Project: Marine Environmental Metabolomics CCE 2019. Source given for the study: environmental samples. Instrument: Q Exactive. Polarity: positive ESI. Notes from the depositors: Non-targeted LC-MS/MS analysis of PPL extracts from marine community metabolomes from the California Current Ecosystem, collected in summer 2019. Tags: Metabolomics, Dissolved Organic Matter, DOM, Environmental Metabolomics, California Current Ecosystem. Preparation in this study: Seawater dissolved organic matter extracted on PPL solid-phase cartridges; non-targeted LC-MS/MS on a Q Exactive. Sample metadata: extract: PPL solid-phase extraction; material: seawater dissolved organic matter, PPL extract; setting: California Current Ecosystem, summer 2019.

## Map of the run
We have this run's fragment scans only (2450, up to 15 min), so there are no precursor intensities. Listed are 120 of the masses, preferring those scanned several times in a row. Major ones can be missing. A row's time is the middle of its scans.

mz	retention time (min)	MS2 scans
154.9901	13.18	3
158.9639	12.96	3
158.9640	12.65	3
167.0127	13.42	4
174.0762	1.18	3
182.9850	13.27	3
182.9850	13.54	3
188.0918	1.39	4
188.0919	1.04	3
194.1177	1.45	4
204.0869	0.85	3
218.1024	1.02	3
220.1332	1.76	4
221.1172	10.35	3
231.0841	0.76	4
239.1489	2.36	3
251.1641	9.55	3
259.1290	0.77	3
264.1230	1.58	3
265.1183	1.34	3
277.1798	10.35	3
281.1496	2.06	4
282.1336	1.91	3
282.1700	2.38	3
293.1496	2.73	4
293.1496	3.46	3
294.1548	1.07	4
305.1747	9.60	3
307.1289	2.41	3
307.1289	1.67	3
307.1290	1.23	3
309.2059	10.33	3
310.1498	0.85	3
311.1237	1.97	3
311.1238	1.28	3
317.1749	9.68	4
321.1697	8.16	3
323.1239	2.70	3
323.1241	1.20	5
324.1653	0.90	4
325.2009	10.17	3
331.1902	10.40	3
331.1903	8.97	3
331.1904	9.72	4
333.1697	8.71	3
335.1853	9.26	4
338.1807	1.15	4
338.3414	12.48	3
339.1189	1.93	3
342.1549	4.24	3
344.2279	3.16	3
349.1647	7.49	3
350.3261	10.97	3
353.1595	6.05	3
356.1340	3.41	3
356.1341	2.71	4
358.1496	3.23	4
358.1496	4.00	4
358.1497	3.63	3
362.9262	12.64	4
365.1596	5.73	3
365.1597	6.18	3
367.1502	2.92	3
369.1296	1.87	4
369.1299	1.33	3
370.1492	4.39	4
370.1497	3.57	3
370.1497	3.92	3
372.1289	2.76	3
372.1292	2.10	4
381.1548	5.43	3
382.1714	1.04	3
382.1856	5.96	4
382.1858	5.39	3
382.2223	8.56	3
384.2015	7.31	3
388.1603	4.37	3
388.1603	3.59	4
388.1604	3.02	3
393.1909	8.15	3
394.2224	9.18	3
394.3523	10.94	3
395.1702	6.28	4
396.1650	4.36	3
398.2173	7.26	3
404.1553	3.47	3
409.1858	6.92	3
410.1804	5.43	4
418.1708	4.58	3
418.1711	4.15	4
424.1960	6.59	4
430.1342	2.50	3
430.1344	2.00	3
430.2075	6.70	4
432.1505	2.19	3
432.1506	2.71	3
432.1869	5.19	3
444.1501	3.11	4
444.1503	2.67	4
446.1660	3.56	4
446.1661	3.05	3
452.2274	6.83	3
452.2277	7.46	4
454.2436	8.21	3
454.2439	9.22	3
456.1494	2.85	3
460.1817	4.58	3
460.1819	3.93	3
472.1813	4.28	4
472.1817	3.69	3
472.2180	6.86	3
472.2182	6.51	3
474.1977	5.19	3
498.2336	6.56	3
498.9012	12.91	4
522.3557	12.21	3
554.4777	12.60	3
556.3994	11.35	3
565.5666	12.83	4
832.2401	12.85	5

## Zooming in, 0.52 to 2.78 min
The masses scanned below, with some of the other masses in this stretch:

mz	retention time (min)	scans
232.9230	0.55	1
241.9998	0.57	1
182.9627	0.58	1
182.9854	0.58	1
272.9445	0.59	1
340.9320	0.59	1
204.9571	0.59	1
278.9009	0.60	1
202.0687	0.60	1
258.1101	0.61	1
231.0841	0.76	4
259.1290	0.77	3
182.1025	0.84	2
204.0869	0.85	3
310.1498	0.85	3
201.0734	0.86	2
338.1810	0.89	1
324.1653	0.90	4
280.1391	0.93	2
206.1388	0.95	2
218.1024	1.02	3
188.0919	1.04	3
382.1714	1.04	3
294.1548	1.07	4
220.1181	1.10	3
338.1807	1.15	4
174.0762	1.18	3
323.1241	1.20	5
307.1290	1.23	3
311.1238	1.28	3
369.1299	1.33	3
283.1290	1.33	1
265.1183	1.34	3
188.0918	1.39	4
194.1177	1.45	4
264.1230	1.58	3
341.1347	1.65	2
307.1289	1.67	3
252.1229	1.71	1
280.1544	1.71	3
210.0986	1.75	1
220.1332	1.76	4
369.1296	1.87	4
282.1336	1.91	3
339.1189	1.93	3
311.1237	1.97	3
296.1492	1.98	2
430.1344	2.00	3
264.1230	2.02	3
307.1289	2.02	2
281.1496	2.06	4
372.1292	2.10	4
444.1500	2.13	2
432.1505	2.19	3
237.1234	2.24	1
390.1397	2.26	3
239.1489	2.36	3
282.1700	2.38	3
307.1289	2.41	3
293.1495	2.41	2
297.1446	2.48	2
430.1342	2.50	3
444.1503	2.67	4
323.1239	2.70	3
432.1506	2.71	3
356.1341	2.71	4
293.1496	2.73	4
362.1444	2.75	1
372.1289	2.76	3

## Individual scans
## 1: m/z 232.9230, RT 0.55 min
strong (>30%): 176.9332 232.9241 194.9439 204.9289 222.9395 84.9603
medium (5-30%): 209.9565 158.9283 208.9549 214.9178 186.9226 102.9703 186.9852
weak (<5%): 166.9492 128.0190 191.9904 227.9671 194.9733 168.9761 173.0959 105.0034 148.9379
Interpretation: Reads as inorganic or metal-containing ion. Confidence 0.80.

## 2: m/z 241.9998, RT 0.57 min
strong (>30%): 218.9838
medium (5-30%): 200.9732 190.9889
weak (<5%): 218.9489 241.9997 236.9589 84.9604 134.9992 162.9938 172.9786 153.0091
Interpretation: Reads as inorganic or metal-containing ion. Confidence 0.80.

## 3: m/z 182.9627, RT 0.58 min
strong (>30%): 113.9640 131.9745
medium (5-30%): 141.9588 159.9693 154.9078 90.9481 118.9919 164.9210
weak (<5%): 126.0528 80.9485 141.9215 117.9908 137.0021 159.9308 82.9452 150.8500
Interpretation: Reads as inorganic or metal-containing ion. Confidence 0.80.

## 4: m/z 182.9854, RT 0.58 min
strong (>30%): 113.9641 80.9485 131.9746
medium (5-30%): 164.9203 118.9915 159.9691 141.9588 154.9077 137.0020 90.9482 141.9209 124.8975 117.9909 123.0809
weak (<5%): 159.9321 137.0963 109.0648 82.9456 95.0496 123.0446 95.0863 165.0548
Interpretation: Reads as inorganic or metal-containing ion. Confidence 0.80.

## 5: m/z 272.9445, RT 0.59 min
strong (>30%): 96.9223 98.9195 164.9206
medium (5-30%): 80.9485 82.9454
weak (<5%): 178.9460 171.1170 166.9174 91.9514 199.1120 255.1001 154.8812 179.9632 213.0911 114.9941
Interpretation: Reads as inorganic or metal-containing ion. Confidence 0.80.

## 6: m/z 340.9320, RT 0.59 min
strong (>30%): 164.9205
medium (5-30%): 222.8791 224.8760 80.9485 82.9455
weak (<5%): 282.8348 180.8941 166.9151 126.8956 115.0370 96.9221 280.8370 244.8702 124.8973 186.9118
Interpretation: Reads as inorganic or metal-containing ion. Confidence 0.80.

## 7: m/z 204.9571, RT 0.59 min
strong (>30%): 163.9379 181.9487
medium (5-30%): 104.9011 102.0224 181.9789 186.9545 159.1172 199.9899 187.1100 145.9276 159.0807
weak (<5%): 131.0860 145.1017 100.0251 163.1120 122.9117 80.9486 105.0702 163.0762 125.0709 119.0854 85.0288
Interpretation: Reads as inorganic or metal-containing ion. This scan alone may not settle the call. Confidence 0.78.

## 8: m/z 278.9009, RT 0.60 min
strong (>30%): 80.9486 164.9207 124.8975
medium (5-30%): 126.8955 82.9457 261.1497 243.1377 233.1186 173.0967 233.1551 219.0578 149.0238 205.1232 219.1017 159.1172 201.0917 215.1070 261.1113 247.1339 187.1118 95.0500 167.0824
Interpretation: Formula: undetermined. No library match.

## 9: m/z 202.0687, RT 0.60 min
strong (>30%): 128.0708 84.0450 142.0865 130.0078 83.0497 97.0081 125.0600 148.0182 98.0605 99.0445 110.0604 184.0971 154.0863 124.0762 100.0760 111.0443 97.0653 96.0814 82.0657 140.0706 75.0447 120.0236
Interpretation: Tentatively Glucosamine, NC1C(O)OC(CO)C(O)C1O (C6H13NO5, [M+Na]+). This scan alone may not settle the call. Confidence 0.54.
Peak formulas, by exact mass: m/z 75.0447 C3H7O2+ | m/z 82.0657 C5H8N+ | m/z 83.0497 C5H7O+ | m/z 84.0450 C4H6NO+ | m/z 97.0653 C6H9O+ | m/z 98.0605 C5H8NO+ | m/z 99.0445 C5H7O2+ | m/z 100.0760 C5H10NO+ | m/z 110.0604 C6H8NO+ | m/z 111.0443 C6H7O2+ | m/z 128.0708 C6H10NO2+
Possible structures for C6H13NO5 [M+Na]+ (probability): 54% Glucosamine, NC1C(O)OC(CO)C(O)C1O | 9% 2-amino-3,4,5,6-tetrahydroxyhexanal, NC(C=O)C(O)C(O)C(O)CO | 37% not listed

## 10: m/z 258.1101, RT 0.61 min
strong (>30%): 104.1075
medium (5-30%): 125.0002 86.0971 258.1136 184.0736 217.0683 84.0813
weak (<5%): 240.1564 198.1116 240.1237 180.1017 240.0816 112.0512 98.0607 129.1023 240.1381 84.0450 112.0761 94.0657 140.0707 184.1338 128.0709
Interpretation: Composition C8H21NO6P+; not identified further. Confidence 1.00.
Peak formulas, by exact mass: m/z 84.0813 C5H10N+ | m/z 86.0971 C5H12N+ | m/z 104.1075 C5H14NO+ | m/z 125.0002 C2H6O4P+ | m/z 184.0736 C5H15NO4P+ (C3H6O2 lost) | m/z 258.1136 precursor

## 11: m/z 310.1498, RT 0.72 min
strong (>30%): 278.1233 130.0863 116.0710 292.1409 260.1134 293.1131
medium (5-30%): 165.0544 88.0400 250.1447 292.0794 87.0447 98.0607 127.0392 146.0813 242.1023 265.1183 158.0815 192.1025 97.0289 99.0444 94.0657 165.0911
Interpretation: Ion C12H24NO8+, likely [M+H]+ of C12H23NO8; structure open. Confidence 0.93.
Peak formulas, by exact mass: m/z 87.0447 C4H7O2+ | m/z 88.0400 C3H6NO2+ | m/z 94.0657 C6H8N+ | m/z 97.0289 C5H5O2+ | m/z 98.0607 C5H8NO+ | m/z 99.0444 C5H7O2+ | m/z 116.0710 C5H10NO2+ | m/z 127.0392 C6H7O3+ | m/z 130.0863 C6H12NO2+ | m/z 146.0813 C6H12NO3+ | m/z 158.0815 C7H12NO3+ | m/z 165.0544 C9H9O3+ | m/z 165.0911 C10H13O2+ | m/z 192.1025 C11H14NO2+ | m/z 242.1023 C11H16NO5+ | m/z 260.1134 C11H18NO6+ | m/z 292.1409 C12H22NO7+ (H2O lost)

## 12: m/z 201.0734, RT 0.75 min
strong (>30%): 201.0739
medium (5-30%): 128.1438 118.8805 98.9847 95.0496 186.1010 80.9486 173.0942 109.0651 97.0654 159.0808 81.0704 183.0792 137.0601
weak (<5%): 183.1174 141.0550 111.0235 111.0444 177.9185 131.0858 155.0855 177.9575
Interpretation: Tentative composition C7H14NaO5+. This scan alone may not settle the call.

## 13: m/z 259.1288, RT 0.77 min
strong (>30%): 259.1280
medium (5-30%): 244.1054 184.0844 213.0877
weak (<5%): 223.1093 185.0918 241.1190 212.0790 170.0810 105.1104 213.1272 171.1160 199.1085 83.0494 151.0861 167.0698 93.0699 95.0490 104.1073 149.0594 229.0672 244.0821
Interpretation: Losses from the precursor: H2O to 241.1190, 2 H2O to 223.1093, C2H6O to 213.0877. Tentative formulas, best first: C11H19N2O5+, score 0.92. Top candidate: [M+H]+ of C11H18N2O5. Assuming C11H19N2O5+: fragments: 241.1190 C11H17N2O4+, 223.1093 C11H15N2O3+, 213.0877 C9H13N2O4+, 199.1085 C9H15N2O3+, 185.0918 C8H13N2O3+, 170.0810 C8H12NO3+, 149.0594 C9H9O2+, 104.1073 C5H14NO+, 95.0490 C6H7O+, 93.0699 C7H9+, 83.0494 C5H7O+. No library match.

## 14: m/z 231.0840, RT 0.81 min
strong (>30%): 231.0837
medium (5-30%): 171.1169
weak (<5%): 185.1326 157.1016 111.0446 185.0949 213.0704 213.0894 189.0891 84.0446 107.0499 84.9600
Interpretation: Composition C8H16NaO6+; not identified further. This scan alone may not settle the call.

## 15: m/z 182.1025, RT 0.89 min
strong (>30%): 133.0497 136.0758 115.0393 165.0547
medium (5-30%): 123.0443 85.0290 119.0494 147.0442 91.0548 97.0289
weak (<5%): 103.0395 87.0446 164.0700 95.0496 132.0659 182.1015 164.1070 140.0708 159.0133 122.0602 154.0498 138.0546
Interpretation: Ion C6H16NO5+, likely [M+NH4]+ of C6H12O5; structure open.

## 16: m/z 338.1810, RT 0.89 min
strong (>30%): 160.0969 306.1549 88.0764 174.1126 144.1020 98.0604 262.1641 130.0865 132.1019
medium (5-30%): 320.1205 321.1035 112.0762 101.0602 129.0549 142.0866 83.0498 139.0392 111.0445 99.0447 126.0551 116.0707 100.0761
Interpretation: Ion C14H28NO8+, likely [M+H]+ of C14H27NO8; structure open. Confidence 0.86.
Peak formulas, by exact mass: m/z 83.0498 C5H7O+ | m/z 88.0764 C4H10NO+ | m/z 98.0604 C5H8NO+ | m/z 99.0447 C5H7O2+ | m/z 100.0761 C5H10NO+ | m/z 101.0602 C5H9O2+ | m/z 111.0445 C6H7O2+ | m/z 112.0762 C6H10NO+ | m/z 116.0707 C5H10NO2+ | m/z 126.0551 C6H8NO2+ | m/z 129.0549 C6H9O3+ | m/z 130.0865 C6H12NO2+ | m/z 132.1019 C6H14NO2+ | m/z 139.0392 C7H7O3+ | m/z 142.0866 C7H12NO2+ | m/z 144.1020 C7H14NO2+ | m/z 160.0969 C7H14NO3+ | m/z 174.1126 C8H16NO3+ | m/z 306.1549 C13H24NO7+ (CH4O lost)

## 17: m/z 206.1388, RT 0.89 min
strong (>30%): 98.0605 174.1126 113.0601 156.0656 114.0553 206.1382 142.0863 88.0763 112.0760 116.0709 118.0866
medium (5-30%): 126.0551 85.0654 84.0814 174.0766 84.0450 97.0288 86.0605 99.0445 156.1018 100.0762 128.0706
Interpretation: Ion C9H20NO4+, likely [M+H]+ of C9H19NO4; structure open. Confidence 0.73.
Peak formulas, by exact mass: m/z 84.0450 C4H6NO+ | m/z 84.0814 C5H10N+ | m/z 85.0654 C5H9O+ | m/z 86.0605 C4H8NO+ | m/z 88.0763 C4H10NO+ | m/z 97.0288 C5H5O2+ | m/z 98.0605 C5H8NO+ | m/z 99.0445 C5H7O2+ | m/z 100.0762 C5H10NO+ | m/z 112.0760 C6H10NO+ | m/z 113.0601 C6H9O2+ | m/z 116.0709 C5H10NO2+ (C4H10O2 lost) | m/z 118.0866 C5H12NO2+ (C4H8O2 lost) | m/z 126.0551 C6H8NO2+ | m/z 128.0706 C6H10NO2+ | m/z 142.0863 C7H12NO2+ | m/z 156.1018 C8H14NO2+ | m/z 174.1126 C8H16NO3+ (CH4O lost) | m/z 206.1382 precursor

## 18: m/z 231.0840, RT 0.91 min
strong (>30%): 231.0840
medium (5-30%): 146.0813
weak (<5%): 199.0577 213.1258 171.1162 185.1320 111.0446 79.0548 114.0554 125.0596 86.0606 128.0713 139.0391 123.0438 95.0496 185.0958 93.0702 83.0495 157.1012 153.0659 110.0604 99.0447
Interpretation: Ion C8H16NaO6+, likely [M+Na]+ of C8H16O6; structure open.

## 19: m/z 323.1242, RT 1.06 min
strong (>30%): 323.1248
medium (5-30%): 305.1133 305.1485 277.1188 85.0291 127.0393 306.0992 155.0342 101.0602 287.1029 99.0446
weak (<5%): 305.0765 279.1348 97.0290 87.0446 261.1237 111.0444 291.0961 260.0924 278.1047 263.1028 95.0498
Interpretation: Tentative composition C15H19N2O6+. Confidence 0.81.
Peak formulas, by exact mass: m/z 85.0291 C4H5O2+ | m/z 87.0446 C4H7O2+ | m/z 95.0498 C6H7O+ | m/z 97.0290 C5H5O2+ | m/z 99.0446 C5H7O2+ | m/z 101.0602 C5H9O2+ | m/z 111.0444 C6H7O2+ | m/z 127.0393 C6H7O3+ | m/z 155.0342 C7H7O4+ | m/z 260.0924 C14H14NO4+ (CH5NO2 lost) | m/z 261.1237 C14H17N2O3+ (CH2O3 lost) | m/z 263.1028 C13H15N2O4+ (C2H4O2 lost) | m/z 277.1188 C14H17N2O4+ (CH2O2 lost) | m/z 279.1348 C14H19N2O4+ (CO2 lost) | m/z 287.1029 C15H15N2O4+ (2 H2O lost) | m/z 305.1133 C15H17N2O5+ (H2O lost) | m/z 306.0992 C15H16NO6+ (NH3 lost) | m/z 323.1248 precursor

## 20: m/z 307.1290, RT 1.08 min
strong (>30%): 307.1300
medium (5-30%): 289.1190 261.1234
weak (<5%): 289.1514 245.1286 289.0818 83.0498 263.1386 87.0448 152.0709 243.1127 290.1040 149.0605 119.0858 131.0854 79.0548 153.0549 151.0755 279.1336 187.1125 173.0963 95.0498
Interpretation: Tentative composition C15H19N2O5+. Confidence 0.84.
Peak formulas, by exact mass: m/z 79.0548 C6H7+ | m/z 83.0498 C5H7O+ | m/z 87.0448 C4H7O2+ | m/z 95.0498 C6H7O+ | m/z 119.0858 C9H11+ | m/z 131.0854 C10H11+ | m/z 149.0605 C9H9O2+ | m/z 151.0755 C9H11O2+ | m/z 152.0709 C8H10NO2+ | m/z 153.0549 C8H9O3+ | m/z 187.1125 C13H15O+ | m/z 243.1127 C14H15N2O2+ (CH2O2 + H2O lost) | m/z 245.1286 C14H17N2O2+ (CH2O3 lost) | m/z 261.1234 C14H17N2O3+ (CH2O2 lost) | m/z 289.1190 C15H17N2O4+ (H2O lost) | m/z 290.1040 C15H16NO5+ (NH3 lost) | m/z 307.1300 precursor

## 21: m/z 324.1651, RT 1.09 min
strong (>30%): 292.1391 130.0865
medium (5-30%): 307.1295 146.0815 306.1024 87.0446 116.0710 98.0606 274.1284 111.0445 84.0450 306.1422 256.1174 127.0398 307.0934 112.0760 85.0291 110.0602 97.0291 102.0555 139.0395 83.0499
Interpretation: Tentative composition C13H26NO8+. Confidence 0.69.
Peak formulas, by exact mass: m/z 83.0499 C5H7O+ | m/z 84.0450 C4H6NO+ | m/z 85.0291 C4H5O2+ | m/z 87.0446 C4H7O2+ | m/z 97.0291 C5H5O2+ | m/z 98.0606 C5H8NO+ | m/z 102.0555 C4H8NO2+ | m/z 110.0602 C6H8NO+ | m/z 111.0445 C6H7O2+ | m/z 112.0760 C6H10NO+ | m/z 116.0710 C5H10NO2+ | m/z 127.0398 C6H7O3+ | m/z 130.0865 C6H12NO2+ | m/z 139.0395 C7H7O3+ | m/z 146.0815 C6H12NO3+ | m/z 274.1284 C12H20NO6+ | m/z 292.1391 C12H22NO7+ (CH4O lost)

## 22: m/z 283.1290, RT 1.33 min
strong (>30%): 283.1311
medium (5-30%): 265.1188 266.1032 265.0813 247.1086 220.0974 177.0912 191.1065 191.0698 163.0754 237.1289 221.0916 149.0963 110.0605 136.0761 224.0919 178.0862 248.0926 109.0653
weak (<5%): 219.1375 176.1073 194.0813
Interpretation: Composition C13H19N2O5+; not identified further. Confidence 0.93.
Peak formulas, by exact mass: m/z 109.0653 C7H9O+ | m/z 110.0605 C6H8NO+ | m/z 136.0761 C8H10NO+ | m/z 149.0963 C10H13O+ | m/z 163.0754 C10H11O2+ | m/z 176.1073 C11H14NO+ | m/z 177.0912 C11H13O2+ | m/z 178.0862 C10H12NO2+ | m/z 191.1065 C12H15O2+ (CH4N2O3 lost) | m/z 194.0813 C10H12NO3+ (C3H7NO2 lost) | m/z 220.0974 C12H14NO3+ (CH5NO2 lost) | m/z 224.0919 C11H14NO4+ (C2H5NO lost) | m/z 247.1086 C13H15N2O3+ (2 H2O lost) | m/z 248.0926 C13H14NO4+ (H2O + NH3 lost) | m/z 265.1188 C13H17N2O4+ (H2O lost) | m/z 266.1032 C13H16NO5+ (NH3 lost) | m/z 283.1311 precursor

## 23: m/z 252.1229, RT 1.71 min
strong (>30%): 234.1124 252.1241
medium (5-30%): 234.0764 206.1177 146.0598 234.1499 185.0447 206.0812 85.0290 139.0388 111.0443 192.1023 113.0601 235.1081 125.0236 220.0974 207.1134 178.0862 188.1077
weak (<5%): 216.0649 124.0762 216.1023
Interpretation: Ion C13H18NO4+, likely [M+H]+ of C13H17NO4; structure open. Confidence 0.84.
Peak formulas, by exact mass: m/z 85.0290 C4H5O2+ | m/z 111.0443 C6H7O2+ | m/z 113.0601 C6H9O2+ | m/z 124.0762 C7H10NO+ | m/z 125.0236 C6H5O3+ | m/z 139.0388 C7H7O3+ | m/z 146.0598 C9H8NO+ | m/z 178.0862 C10H12NO2+ (C3H6O2 lost) | m/z 188.1077 C12H14NO+ (CH2O2 + H2O lost) | m/z 192.1023 C11H14NO2+ (C2H4O2 lost) | m/z 206.0812 C11H12NO3+ (C2H6O lost) | m/z 206.1177 C12H16NO2+ (CH2O2 lost) | m/z 216.1023 C13H14NO2+ (2 H2O lost) | m/z 220.0974 C12H14NO3+ (CH4O lost) | m/z 234.1124 C13H16NO3+ (H2O lost) | m/z 252.1241 precursor

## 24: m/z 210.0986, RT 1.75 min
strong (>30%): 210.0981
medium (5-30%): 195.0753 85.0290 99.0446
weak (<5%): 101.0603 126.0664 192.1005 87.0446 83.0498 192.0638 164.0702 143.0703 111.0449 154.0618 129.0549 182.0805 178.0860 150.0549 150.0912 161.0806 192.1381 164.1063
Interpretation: Ion C8H12N5O2+, likely [M+H]+ of C8H11N5O2; structure open. Confidence 0.96.
Peak formulas, by exact mass: m/z 83.0498 C5H7O+ | m/z 85.0290 C4H5O2+ | m/z 87.0446 C4H7O2+ | m/z 99.0446 C5H7O2+ | m/z 101.0603 C5H9O2+ | m/z 126.0664 C5H8N3O+ (C3H4N2O lost) | m/z 154.0618 C6H8N3O2+ (C2H4N2 lost) | m/z 164.0702 C7H8N4O+• | m/z 195.0753 C7H9N5O2+• | m/z 210.0981 precursor

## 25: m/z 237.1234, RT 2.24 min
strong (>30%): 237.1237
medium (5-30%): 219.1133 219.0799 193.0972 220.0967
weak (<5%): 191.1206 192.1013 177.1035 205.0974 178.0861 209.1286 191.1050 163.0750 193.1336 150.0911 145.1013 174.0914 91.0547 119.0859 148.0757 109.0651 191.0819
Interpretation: Composition C12H17N2O3+; not identified further. Confidence 1.00.
Peak formulas, by exact mass: m/z 91.0547 C7H7+ | m/z 109.0651 C7H9O+ | m/z 119.0859 C9H11+ | m/z 148.0757 C9H10NO+ (C3H7NO2 lost) | m/z 150.0911 C9H12NO+ (C3H5NO2 lost) | m/z 163.0750 C10H11O2+ (C2H6N2O lost) | m/z 174.0914 C11H12NO+ (CH5NO2 lost) | m/z 177.1035 C10H13N2O+ (C2H4O2 lost) | m/z 178.0861 C10H12NO2+ (C2H5NO lost) | m/z 191.0819 C10H11N2O2+ (C2H6O lost) | m/z 193.0972 C10H13N2O2+ (C2H4O lost) | m/z 193.1336 C11H17N2O+ (CO2 lost) | m/z 205.0974 C11H13N2O2+ (CH4O lost) | m/z 209.1286 C11H17N2O2+ (CO lost) | m/z 219.1133 C12H15N2O2+ (H2O lost) | m/z 220.0967 C12H14NO3+ (NH3 lost) | m/z 237.1237 precursor

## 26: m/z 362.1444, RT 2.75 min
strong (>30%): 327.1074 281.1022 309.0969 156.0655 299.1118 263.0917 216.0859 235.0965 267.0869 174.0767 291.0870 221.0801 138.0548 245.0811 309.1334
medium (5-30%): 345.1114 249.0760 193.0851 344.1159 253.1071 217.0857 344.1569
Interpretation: Composition C15H24NO9+; not identified further. Confidence 0.99.
Peak formulas, by exact mass: m/z 156.0655 C7H10NO3+ | m/z 174.0767 C7H12NO4+ | m/z 235.0965 C13H15O4+ | m/z 245.0811 C14H13O4+ | m/z 249.0760 C13H13O5+ | m/z 253.1071 C13H17O5+ | m/z 263.0917 C14H15O5+ | m/z 267.0869 C13H15O6+ | m/z 281.1022 C14H17O6+ | m/z 291.0870 C15H15O6+ | m/z 309.0969 C15H17O7+ (2 H2O + NH3 lost) | m/z 327.1074 C15H19O8+ (H2O + NH3 lost)

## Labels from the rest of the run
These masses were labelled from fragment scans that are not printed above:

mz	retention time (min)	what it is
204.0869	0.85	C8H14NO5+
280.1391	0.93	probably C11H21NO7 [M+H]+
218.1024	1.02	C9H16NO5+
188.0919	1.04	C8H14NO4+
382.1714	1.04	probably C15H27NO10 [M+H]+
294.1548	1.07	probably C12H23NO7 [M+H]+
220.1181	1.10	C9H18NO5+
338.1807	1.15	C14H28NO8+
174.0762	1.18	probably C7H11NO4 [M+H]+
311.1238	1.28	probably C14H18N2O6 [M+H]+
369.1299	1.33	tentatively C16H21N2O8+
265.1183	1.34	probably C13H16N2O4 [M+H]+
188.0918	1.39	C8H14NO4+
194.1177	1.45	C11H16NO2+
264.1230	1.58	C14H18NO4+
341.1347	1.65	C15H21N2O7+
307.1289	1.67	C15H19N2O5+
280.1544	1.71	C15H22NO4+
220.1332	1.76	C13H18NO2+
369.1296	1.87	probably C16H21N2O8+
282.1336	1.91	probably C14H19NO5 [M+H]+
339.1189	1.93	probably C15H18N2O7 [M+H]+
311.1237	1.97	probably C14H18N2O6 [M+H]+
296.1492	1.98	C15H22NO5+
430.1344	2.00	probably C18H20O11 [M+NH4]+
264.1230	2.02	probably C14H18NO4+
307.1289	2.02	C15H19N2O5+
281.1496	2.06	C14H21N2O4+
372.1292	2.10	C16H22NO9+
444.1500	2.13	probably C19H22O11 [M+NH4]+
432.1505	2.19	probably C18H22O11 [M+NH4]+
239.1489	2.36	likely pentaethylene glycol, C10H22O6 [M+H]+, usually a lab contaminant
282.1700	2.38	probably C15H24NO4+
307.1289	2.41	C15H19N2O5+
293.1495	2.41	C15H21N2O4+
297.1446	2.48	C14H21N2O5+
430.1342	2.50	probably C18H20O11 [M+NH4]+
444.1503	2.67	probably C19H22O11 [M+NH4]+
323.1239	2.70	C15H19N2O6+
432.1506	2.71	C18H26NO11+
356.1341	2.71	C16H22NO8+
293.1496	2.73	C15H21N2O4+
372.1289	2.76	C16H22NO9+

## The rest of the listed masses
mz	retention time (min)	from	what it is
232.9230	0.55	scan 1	probably an inorganic or metal-containing ion
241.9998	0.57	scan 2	probably an inorganic or metal-containing ion
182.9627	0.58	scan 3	probably an inorganic or metal-containing ion
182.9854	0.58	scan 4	probably an inorganic or metal-containing ion
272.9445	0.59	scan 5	probably an inorganic or metal-containing ion
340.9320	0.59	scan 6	probably an inorganic or metal-containing ion
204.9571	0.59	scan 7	probably an inorganic or metal-containing ion
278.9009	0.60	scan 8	unknown
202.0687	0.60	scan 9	tentatively Glucosamine, C6H13NO5 [M+Na]+
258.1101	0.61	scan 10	C8H21NO6P+
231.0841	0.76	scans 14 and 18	probably C8H16O6 [M+Na]+
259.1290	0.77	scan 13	unknown
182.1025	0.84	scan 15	probably C6H12O5 [M+NH4]+
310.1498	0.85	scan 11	probably C12H23NO8 [M+H]+
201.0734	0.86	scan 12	tentatively C7H14NaO5+
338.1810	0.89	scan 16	probably C14H27NO8 [M+H]+
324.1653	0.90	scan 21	tentatively C13H26NO8+
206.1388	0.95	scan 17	probably C9H19NO4 [M+H]+
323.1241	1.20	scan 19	tentatively C15H19N2O6+
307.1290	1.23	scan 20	tentatively C15H19N2O5+
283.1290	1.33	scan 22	C13H19N2O5+
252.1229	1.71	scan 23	probably C13H17NO4 [M+H]+
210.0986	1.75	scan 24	probably C8H11N5O2 [M+H]+
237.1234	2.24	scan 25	C12H17N2O3+
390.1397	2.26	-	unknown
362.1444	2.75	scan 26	C15H24NO9+